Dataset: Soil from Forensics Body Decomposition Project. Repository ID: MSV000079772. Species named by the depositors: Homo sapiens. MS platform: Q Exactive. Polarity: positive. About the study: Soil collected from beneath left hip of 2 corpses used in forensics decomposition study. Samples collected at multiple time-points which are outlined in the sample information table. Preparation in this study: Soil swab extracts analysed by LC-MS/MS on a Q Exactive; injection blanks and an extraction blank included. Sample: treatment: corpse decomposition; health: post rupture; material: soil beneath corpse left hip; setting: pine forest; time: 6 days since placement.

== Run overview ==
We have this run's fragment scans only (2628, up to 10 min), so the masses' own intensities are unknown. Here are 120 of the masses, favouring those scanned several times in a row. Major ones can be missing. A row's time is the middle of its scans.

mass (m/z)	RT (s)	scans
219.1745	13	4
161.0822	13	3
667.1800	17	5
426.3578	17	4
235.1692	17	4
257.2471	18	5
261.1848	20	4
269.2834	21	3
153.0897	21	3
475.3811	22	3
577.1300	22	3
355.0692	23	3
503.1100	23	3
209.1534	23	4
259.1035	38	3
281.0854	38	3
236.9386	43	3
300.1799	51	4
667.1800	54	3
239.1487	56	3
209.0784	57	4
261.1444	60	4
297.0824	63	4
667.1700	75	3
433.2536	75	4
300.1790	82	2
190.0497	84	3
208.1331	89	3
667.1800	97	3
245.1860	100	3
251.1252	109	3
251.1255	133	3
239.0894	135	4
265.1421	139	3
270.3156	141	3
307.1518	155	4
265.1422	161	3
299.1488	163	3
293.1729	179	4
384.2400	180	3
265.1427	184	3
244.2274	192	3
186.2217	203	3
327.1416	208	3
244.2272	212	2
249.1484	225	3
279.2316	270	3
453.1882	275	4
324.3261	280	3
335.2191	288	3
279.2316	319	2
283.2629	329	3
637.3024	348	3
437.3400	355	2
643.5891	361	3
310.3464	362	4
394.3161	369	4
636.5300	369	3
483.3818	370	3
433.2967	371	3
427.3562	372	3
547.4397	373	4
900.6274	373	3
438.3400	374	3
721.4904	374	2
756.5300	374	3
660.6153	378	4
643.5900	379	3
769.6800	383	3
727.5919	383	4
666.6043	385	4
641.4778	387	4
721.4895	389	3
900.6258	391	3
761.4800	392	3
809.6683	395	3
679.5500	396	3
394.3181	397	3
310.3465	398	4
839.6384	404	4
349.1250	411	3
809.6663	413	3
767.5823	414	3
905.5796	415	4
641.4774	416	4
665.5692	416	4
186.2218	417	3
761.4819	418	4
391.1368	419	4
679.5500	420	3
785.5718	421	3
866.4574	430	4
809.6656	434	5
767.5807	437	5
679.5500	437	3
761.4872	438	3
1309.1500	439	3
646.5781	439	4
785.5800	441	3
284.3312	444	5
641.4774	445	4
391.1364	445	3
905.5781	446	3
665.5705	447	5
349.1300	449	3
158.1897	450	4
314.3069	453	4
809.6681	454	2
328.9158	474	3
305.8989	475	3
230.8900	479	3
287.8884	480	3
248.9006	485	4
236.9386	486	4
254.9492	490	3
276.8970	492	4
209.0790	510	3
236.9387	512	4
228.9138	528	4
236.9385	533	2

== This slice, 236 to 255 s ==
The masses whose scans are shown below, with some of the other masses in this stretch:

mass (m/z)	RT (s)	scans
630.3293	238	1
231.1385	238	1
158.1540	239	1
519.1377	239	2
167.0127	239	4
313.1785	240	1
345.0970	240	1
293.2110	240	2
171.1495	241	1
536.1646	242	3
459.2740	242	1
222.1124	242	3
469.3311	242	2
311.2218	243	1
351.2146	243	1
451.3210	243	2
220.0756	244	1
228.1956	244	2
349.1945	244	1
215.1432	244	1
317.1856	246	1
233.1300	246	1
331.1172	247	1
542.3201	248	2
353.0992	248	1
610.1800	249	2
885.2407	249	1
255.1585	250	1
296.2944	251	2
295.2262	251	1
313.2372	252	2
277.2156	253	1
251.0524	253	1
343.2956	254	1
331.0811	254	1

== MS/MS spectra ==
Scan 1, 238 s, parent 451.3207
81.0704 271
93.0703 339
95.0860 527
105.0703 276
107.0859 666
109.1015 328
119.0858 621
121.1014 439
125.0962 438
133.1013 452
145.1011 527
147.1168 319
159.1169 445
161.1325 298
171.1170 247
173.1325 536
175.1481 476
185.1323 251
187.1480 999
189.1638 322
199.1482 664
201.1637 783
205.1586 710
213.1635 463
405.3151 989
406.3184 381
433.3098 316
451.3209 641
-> The ion is C30H43O3+. (p = 1.00).
Peaks: m/z 451.3209 C30H43O3+ precursor | m/z 433.3098 C30H41O2+ loss of H2O | m/z 405.3151 C29H41O+ loss of CH2O2 | m/z 213.1635 C16H21+ | m/z 205.1586 C14H21O+ | m/z 201.1637 C15H21+ | m/z 199.1482 C15H19+ | m/z 189.1638 C14H21+ | m/z 187.1480 C14H19+ | m/z 185.1323 C14H17+ | m/z 175.1481 C13H19+ | m/z 173.1325 C13H17+ | m/z 171.1170 C13H15+ | m/z 161.1325 C12H17+ | m/z 159.1169 C12H15+ | m/z 147.1168 C11H15+ | m/z 145.1011 C11H13+ | m/z 133.1013 C10H13+ | m/z 125.0962 C8H13O+ | m/z 121.1014 C9H13+ | m/z 119.0858 C9H11+ | m/z 109.1015 C8H13+ | m/z 107.0859 C8H11+ | m/z 105.0703 C8H9+ | m/z 95.0860 C7H11+ | m/z 93.0703 C7H9+ | m/z 81.0704 C6H9+

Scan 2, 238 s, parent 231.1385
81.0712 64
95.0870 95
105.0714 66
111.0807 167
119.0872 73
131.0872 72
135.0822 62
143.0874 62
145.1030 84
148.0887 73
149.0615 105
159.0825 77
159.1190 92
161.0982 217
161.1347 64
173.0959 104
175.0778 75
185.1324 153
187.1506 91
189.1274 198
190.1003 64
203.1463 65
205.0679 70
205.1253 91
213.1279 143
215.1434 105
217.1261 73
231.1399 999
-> The ion is C15H19O2+.

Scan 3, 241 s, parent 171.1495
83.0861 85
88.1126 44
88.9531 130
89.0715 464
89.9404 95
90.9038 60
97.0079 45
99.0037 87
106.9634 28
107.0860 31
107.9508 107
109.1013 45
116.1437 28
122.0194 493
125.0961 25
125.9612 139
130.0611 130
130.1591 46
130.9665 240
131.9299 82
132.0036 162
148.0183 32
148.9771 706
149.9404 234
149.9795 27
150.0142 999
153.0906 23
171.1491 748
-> Best ion formula, uncertain: C9H19N2O+. This spectrum alone may not be enough to confirm it. Much of the strong signal is not assigned to this ion.

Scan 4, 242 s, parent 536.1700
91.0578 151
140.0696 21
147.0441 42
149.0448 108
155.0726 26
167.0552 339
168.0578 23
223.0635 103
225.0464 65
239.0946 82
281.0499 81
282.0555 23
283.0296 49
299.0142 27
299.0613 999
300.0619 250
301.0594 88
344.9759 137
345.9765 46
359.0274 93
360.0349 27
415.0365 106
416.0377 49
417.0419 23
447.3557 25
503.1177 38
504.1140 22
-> Likely siloxane background ion. (p = 0.95)

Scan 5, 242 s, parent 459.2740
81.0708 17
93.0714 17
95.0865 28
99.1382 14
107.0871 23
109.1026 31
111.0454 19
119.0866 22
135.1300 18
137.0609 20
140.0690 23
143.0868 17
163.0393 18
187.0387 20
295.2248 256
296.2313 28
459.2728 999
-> C25H40NaO6+; most likely C25H40O6 as [M+Na]+. No structure assigned. (p = 0.96).
Peaks: m/z 459.2728 C25H40NaO6+ precursor | m/z 295.2248 C16H32NaO3+ loss of C9H8O3 | m/z 187.0387 C11H7O3+ | m/z 163.0393 C9H7O3+ | m/z 137.0609 C8H9O2+ | m/z 119.0866 C9H11+ | m/z 95.0865 C7H11+ | m/z 81.0708 C6H9+

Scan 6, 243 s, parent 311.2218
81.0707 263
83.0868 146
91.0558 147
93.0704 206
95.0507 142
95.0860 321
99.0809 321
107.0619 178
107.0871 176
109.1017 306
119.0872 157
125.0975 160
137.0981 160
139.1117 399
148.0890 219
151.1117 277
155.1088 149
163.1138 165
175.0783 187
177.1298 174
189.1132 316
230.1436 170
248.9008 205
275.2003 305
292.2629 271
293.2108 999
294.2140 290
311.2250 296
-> The ion is C18H31O4+.

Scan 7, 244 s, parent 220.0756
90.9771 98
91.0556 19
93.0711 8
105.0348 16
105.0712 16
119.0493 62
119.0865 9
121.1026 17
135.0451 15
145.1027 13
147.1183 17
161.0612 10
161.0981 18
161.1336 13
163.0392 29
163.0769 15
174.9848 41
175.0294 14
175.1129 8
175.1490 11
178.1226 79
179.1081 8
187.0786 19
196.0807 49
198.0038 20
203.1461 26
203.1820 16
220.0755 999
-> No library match. No formula scored well.

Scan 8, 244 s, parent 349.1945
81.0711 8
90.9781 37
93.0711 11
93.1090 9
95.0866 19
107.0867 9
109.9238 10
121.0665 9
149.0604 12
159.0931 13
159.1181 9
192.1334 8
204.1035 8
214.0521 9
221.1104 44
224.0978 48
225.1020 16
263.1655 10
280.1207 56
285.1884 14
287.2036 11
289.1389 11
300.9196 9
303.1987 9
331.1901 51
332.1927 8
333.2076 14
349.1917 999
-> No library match. No formula scored well. Low-mass fragments fit 107.0867 C8H11+, 95.0866 C7H11+.

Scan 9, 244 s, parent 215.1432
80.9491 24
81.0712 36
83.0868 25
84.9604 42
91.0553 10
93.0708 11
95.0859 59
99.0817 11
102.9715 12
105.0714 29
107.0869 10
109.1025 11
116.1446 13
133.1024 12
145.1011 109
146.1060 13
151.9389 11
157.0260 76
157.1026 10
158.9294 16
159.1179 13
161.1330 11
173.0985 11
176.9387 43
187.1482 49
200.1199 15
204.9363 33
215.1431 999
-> The ion is C15H19O+.

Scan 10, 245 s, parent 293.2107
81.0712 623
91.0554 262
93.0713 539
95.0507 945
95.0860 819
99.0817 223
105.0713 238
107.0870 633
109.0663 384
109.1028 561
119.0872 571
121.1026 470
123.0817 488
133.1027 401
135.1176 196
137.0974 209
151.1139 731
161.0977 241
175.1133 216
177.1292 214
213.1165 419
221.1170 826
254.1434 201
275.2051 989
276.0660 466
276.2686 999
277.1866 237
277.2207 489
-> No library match. No formula scored well. Low-mass fragments fit 135.1176 C10H15+, 95.0860 C7H11+, 91.0554 C7H7+.

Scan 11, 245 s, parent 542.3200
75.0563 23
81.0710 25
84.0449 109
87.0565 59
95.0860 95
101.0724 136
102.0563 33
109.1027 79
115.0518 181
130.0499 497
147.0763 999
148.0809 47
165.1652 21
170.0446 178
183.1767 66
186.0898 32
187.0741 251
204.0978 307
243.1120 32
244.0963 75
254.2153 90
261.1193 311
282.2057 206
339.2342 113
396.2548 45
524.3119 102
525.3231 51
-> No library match. No formula scored well. Precursor loses H2O to 524.3119. Low-mass fragments fit 147.0763 C5H11N2O3+, 130.0499 C5H8NO3+, 95.0860 C7H11+, 84.0449 C4H6NO+.

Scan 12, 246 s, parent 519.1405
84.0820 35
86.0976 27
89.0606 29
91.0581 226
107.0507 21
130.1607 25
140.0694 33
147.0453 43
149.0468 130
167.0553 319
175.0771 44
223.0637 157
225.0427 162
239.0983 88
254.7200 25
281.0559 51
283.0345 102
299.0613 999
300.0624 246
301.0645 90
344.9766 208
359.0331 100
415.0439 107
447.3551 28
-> Likely siloxane background ion. (p = 0.95)

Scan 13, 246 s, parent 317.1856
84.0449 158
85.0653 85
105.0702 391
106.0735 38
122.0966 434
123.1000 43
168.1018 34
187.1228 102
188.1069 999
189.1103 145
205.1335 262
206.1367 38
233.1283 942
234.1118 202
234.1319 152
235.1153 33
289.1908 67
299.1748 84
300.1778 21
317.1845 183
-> Tentatively julocrotine, CCC(C)C(=O)NC1CCC(=O)N(CCc2ccccc2)C1=O (C18H24N2O3, [M+H]+). (p = 0.54).
Peaks: m/z 317.1845 C18H25N2O3+ precursor | m/z 299.1748 C18H23N2O2+ loss of H2O | m/z 289.1908 C17H25N2O2+ loss of CO | m/z 234.1118 C13H16NO3+ loss of C5H9N | m/z 233.1283 C13H17N2O2+ loss of C5H8O | m/z 205.1335 C12H17N2O+ loss of C6H8O2 | m/z 188.1069 C12H14NO+ loss of C6H11NO2 | m/z 187.1228 C12H15N2+ loss of C6H10O3 | m/z 122.0966 C8H12N+ loss of C10H13NO3 | m/z 105.0702 C8H9+ | m/z 85.0653 C5H9O+ | m/z 84.0449 C4H6NO+
Candidates, with the chance of each: 0.54 julocrotine, CCC(C)C(=O)NC1CCC(=O)N(CCc2ccccc2)C1=O as [M+H]+ | 0.04 CC(C)CC(=O)NC(CCC(=O)NCCc1ccccc1)C(=O)O as [M+H-H2O]+ (in silico) | 0.42 not listed

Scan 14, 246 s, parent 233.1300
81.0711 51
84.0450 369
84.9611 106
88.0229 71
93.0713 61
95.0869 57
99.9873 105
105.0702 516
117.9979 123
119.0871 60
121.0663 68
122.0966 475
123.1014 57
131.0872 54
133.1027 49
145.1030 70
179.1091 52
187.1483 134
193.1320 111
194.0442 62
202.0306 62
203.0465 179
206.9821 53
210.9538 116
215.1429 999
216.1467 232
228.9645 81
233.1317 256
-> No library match. No formula scored well. Low-mass fragments fit 122.0966 C8H12N+, 105.0702 C8H9+, 84.0450 C4H6NO+.

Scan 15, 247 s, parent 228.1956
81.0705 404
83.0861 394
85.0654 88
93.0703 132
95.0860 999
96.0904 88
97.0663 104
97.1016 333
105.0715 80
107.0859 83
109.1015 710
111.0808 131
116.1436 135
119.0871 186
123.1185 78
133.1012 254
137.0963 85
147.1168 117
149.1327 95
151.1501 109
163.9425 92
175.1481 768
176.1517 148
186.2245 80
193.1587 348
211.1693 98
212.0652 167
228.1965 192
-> The ion is C13H26NO2+. (p = 1.00).
Peaks: m/z 228.1965 C13H26NO2+ precursor | m/z 211.1693 C13H23O2+ loss of NH3 | m/z 193.1587 C13H21O+ loss of H2O + NH3 | m/z 175.1481 C13H19+ loss of 2 H2O + NH3 | m/z 149.1327 C11H17+ | m/z 147.1168 C11H15+ | m/z 133.1012 C10H13+ | m/z 116.1436 C7H18N+ loss of C6H8O2 | m/z 111.0808 C7H11O+ loss of C6H15NO | m/z 109.1015 C8H13+ loss of C5H13NO2 | m/z 107.0859 C8H11+ | m/z 97.1016 C7H13+ loss of C6H13NO2 | m/z 95.0860 C7H11+ loss of C6H15NO2 | m/z 93.0703 C7H9+ | m/z 85.0654 C5H9O+ loss of C8H17NO | m/z 83.0861 C6H11+ loss of C7H15NO2 | m/z 81.0705 C6H9+ loss of C7H17NO2

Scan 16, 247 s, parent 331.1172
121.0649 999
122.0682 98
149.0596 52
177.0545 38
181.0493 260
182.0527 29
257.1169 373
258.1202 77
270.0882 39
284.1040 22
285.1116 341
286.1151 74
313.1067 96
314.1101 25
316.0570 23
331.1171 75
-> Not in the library, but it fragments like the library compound (COc1cc(OC)c2c(c1)OC(c1ccc(OC)c(OC)c1)C(=O)C2O) offset by -30.0106 = -CH2O. Likely C18H18O6, observed as [M+H]+. The link is tentative.
Peaks: m/z 331.1171 C18H19O6+ precursor | m/z 313.1067 C18H17O5+ loss of H2O | m/z 285.1116 C17H17O4+ loss of CH2O2 | m/z 257.1169 C16H17O3+ loss of C2H2O3 | m/z 181.0493 C9H9O4+ loss of C9H10O2 | m/z 177.0545 C10H9O3+ loss of C8H10O3 | m/z 149.0596 C9H9O2+ loss of C9H10O4 | m/z 121.0649 C8H9O+

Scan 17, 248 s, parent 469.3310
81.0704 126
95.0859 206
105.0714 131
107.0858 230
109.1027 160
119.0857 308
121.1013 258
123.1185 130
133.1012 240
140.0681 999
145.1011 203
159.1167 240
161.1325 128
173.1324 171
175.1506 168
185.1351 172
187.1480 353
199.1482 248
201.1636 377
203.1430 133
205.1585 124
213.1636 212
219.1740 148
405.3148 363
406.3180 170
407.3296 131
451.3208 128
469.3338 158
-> The ion is C30H45O4+. (p = 1.00).
Peaks: m/z 469.3338 C30H45O4+ precursor | m/z 451.3208 C30H43O3+ loss of H2O | m/z 407.3296 C29H43O+ loss of CH2O3 | m/z 405.3148 C29H41O+ loss of CH2O2 + H2O | m/z 219.1740 C15H23O+ | m/z 213.1636 C16H21+ | m/z 205.1585 C14H21O+ | m/z 203.1430 C14H19O+ | m/z 201.1636 C15H21+ | m/z 199.1482 C15H19+ | m/z 187.1480 C14H19+ | m/z 173.1324 C13H17+ | m/z 161.1325 C12H17+ | m/z 159.1167 C12H15+ | m/z 145.1011 C11H13+ | m/z 133.1012 C10H13+ | m/z 121.1013 C9H13+ | m/z 119.0857 C9H11+ | m/z 107.0858 C8H11+ | m/z 95.0859 C7H11+ | m/z 81.0704 C6H9+

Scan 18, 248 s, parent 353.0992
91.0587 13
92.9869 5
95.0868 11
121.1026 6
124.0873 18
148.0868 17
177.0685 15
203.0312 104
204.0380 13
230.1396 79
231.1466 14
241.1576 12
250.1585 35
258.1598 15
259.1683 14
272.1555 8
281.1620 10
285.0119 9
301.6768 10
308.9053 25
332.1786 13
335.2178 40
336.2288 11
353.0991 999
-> Comes out with scan 16, and the two masses fit one molecule, C18H18O6, as [M+H]+ there and [M+Na]+ here. That would make the ion C18H18NaO6+.

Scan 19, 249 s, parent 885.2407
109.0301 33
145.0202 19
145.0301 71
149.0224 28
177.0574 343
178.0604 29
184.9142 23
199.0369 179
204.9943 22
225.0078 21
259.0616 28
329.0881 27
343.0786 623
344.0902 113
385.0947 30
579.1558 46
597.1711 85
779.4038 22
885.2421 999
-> [M+Na]+ of C40H46O21; a weak lead is COc1cc(C=CC(=O)OCC2OC(COC(C)=O)(OC3OC(COC(C)=O)C(O)C(OC(C)=O)C3OC(C)=O)C(OC(=O)C=Cc3ccc(O)c(OC)c3)C2O)ccc1O or something close to it. (p = 0.53).
Peaks: m/z 885.2421 C40H46NaO21+ precursor | m/z 597.1711 C32H30NaO10+ | m/z 344.0902 C18H16O7+• | m/z 343.0786 C16H16NaO7+ | m/z 329.0881 C14H17O9+ | m/z 259.0616 C14H11O5+ | m/z 199.0369 C10H8NaO3+

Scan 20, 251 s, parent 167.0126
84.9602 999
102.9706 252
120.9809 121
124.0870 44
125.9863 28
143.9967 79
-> Likely inorganic or metal-containing ion. (p = 0.80)

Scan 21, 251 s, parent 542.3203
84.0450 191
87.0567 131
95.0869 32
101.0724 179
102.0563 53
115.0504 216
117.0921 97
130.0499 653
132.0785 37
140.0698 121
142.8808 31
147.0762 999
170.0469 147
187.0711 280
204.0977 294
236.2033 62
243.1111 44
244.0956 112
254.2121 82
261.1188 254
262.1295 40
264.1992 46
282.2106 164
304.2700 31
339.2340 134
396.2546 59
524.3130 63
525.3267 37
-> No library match. No formula scored well. Low-mass fragments fit 147.0762 C5H11N2O3+, 130.0499 C5H8NO3+, 117.0921 C6H13O2+, 115.0504 C4H7N2O2+, 84.0450 C4H6NO+.

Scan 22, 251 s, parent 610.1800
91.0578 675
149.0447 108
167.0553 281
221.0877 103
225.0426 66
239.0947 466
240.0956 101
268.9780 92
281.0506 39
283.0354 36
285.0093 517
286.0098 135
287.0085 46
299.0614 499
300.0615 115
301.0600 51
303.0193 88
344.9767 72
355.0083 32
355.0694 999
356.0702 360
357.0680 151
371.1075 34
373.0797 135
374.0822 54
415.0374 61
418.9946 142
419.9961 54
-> Likely siloxane background ion. (p = 0.95)

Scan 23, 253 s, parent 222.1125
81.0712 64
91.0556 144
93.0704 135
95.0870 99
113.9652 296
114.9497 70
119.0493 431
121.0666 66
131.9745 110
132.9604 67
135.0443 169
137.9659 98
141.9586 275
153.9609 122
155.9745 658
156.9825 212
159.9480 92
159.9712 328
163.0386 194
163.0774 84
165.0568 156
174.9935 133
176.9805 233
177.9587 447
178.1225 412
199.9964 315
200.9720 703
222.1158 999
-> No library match. No formula scored well. Precursor loses CO2 to 178.1225, C3H9N to 163.0386, C5H7NO3 to 93.0704. Low-mass fragments fit 93.0704 C7H9+.

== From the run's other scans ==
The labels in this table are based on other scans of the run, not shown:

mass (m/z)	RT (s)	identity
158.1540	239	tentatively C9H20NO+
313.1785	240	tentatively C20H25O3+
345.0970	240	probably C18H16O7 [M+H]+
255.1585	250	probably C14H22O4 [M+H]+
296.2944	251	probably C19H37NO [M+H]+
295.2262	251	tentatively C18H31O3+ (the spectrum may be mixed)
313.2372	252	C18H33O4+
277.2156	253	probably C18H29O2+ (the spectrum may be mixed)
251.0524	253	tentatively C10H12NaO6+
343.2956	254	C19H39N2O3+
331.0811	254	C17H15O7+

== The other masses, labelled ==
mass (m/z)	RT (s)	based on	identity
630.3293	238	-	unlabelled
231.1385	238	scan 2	probably C15H19O2+
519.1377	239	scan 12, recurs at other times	probably a siloxane background ion (perhaps background, or a peak's tail)
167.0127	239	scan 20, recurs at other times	probably an inorganic or metal-containing ion (perhaps background, or a peak's tail)
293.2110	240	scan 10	unlabelled
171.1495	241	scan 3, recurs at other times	tentatively C9H19N2O+ (the spectrum may be mixed) (perhaps background, or a peak's tail)
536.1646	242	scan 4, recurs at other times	probably a siloxane background ion (perhaps background, or a peak's tail)
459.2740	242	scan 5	probably C25H40O6 [M+Na]+
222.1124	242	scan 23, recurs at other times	unlabelled (perhaps background, or a peak's tail)
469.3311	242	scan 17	C30H45O4+
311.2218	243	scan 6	probably C18H31O4+
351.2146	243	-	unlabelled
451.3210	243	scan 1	C30H43O3+
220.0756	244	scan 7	unlabelled
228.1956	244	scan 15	C13H26NO2+
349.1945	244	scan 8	unlabelled
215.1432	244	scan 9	probably C15H19O+
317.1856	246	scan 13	tentatively julocrotine, C18H24N2O3 [M+H]+
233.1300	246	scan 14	unlabelled
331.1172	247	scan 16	probably C18H18O6 [M+H]+
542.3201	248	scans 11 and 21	unlabelled
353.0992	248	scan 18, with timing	probably [M+Na]+ of the molecule that gives 331.1172 (C18H18O6)
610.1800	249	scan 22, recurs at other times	probably a siloxane background ion (perhaps background, or a peak's tail)
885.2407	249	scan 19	tentatively COc1cc(C=CC(=O)OCC2OC(COC(C)=O)(OC3OC(COC(C)=O)C(O)C(OC(C)=O)C3OC(C)=O)C(OC(=O)C=Cc3ccc(O)c(OC)c3)C2O)ccc1O or an isomer, C40H46O21 [M+Na]+

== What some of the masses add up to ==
- At 247 s, 2 masses probably come from one molecule, C18H18O6: 331.1172 [M+H]+ and 353.0992 [M+Na]+.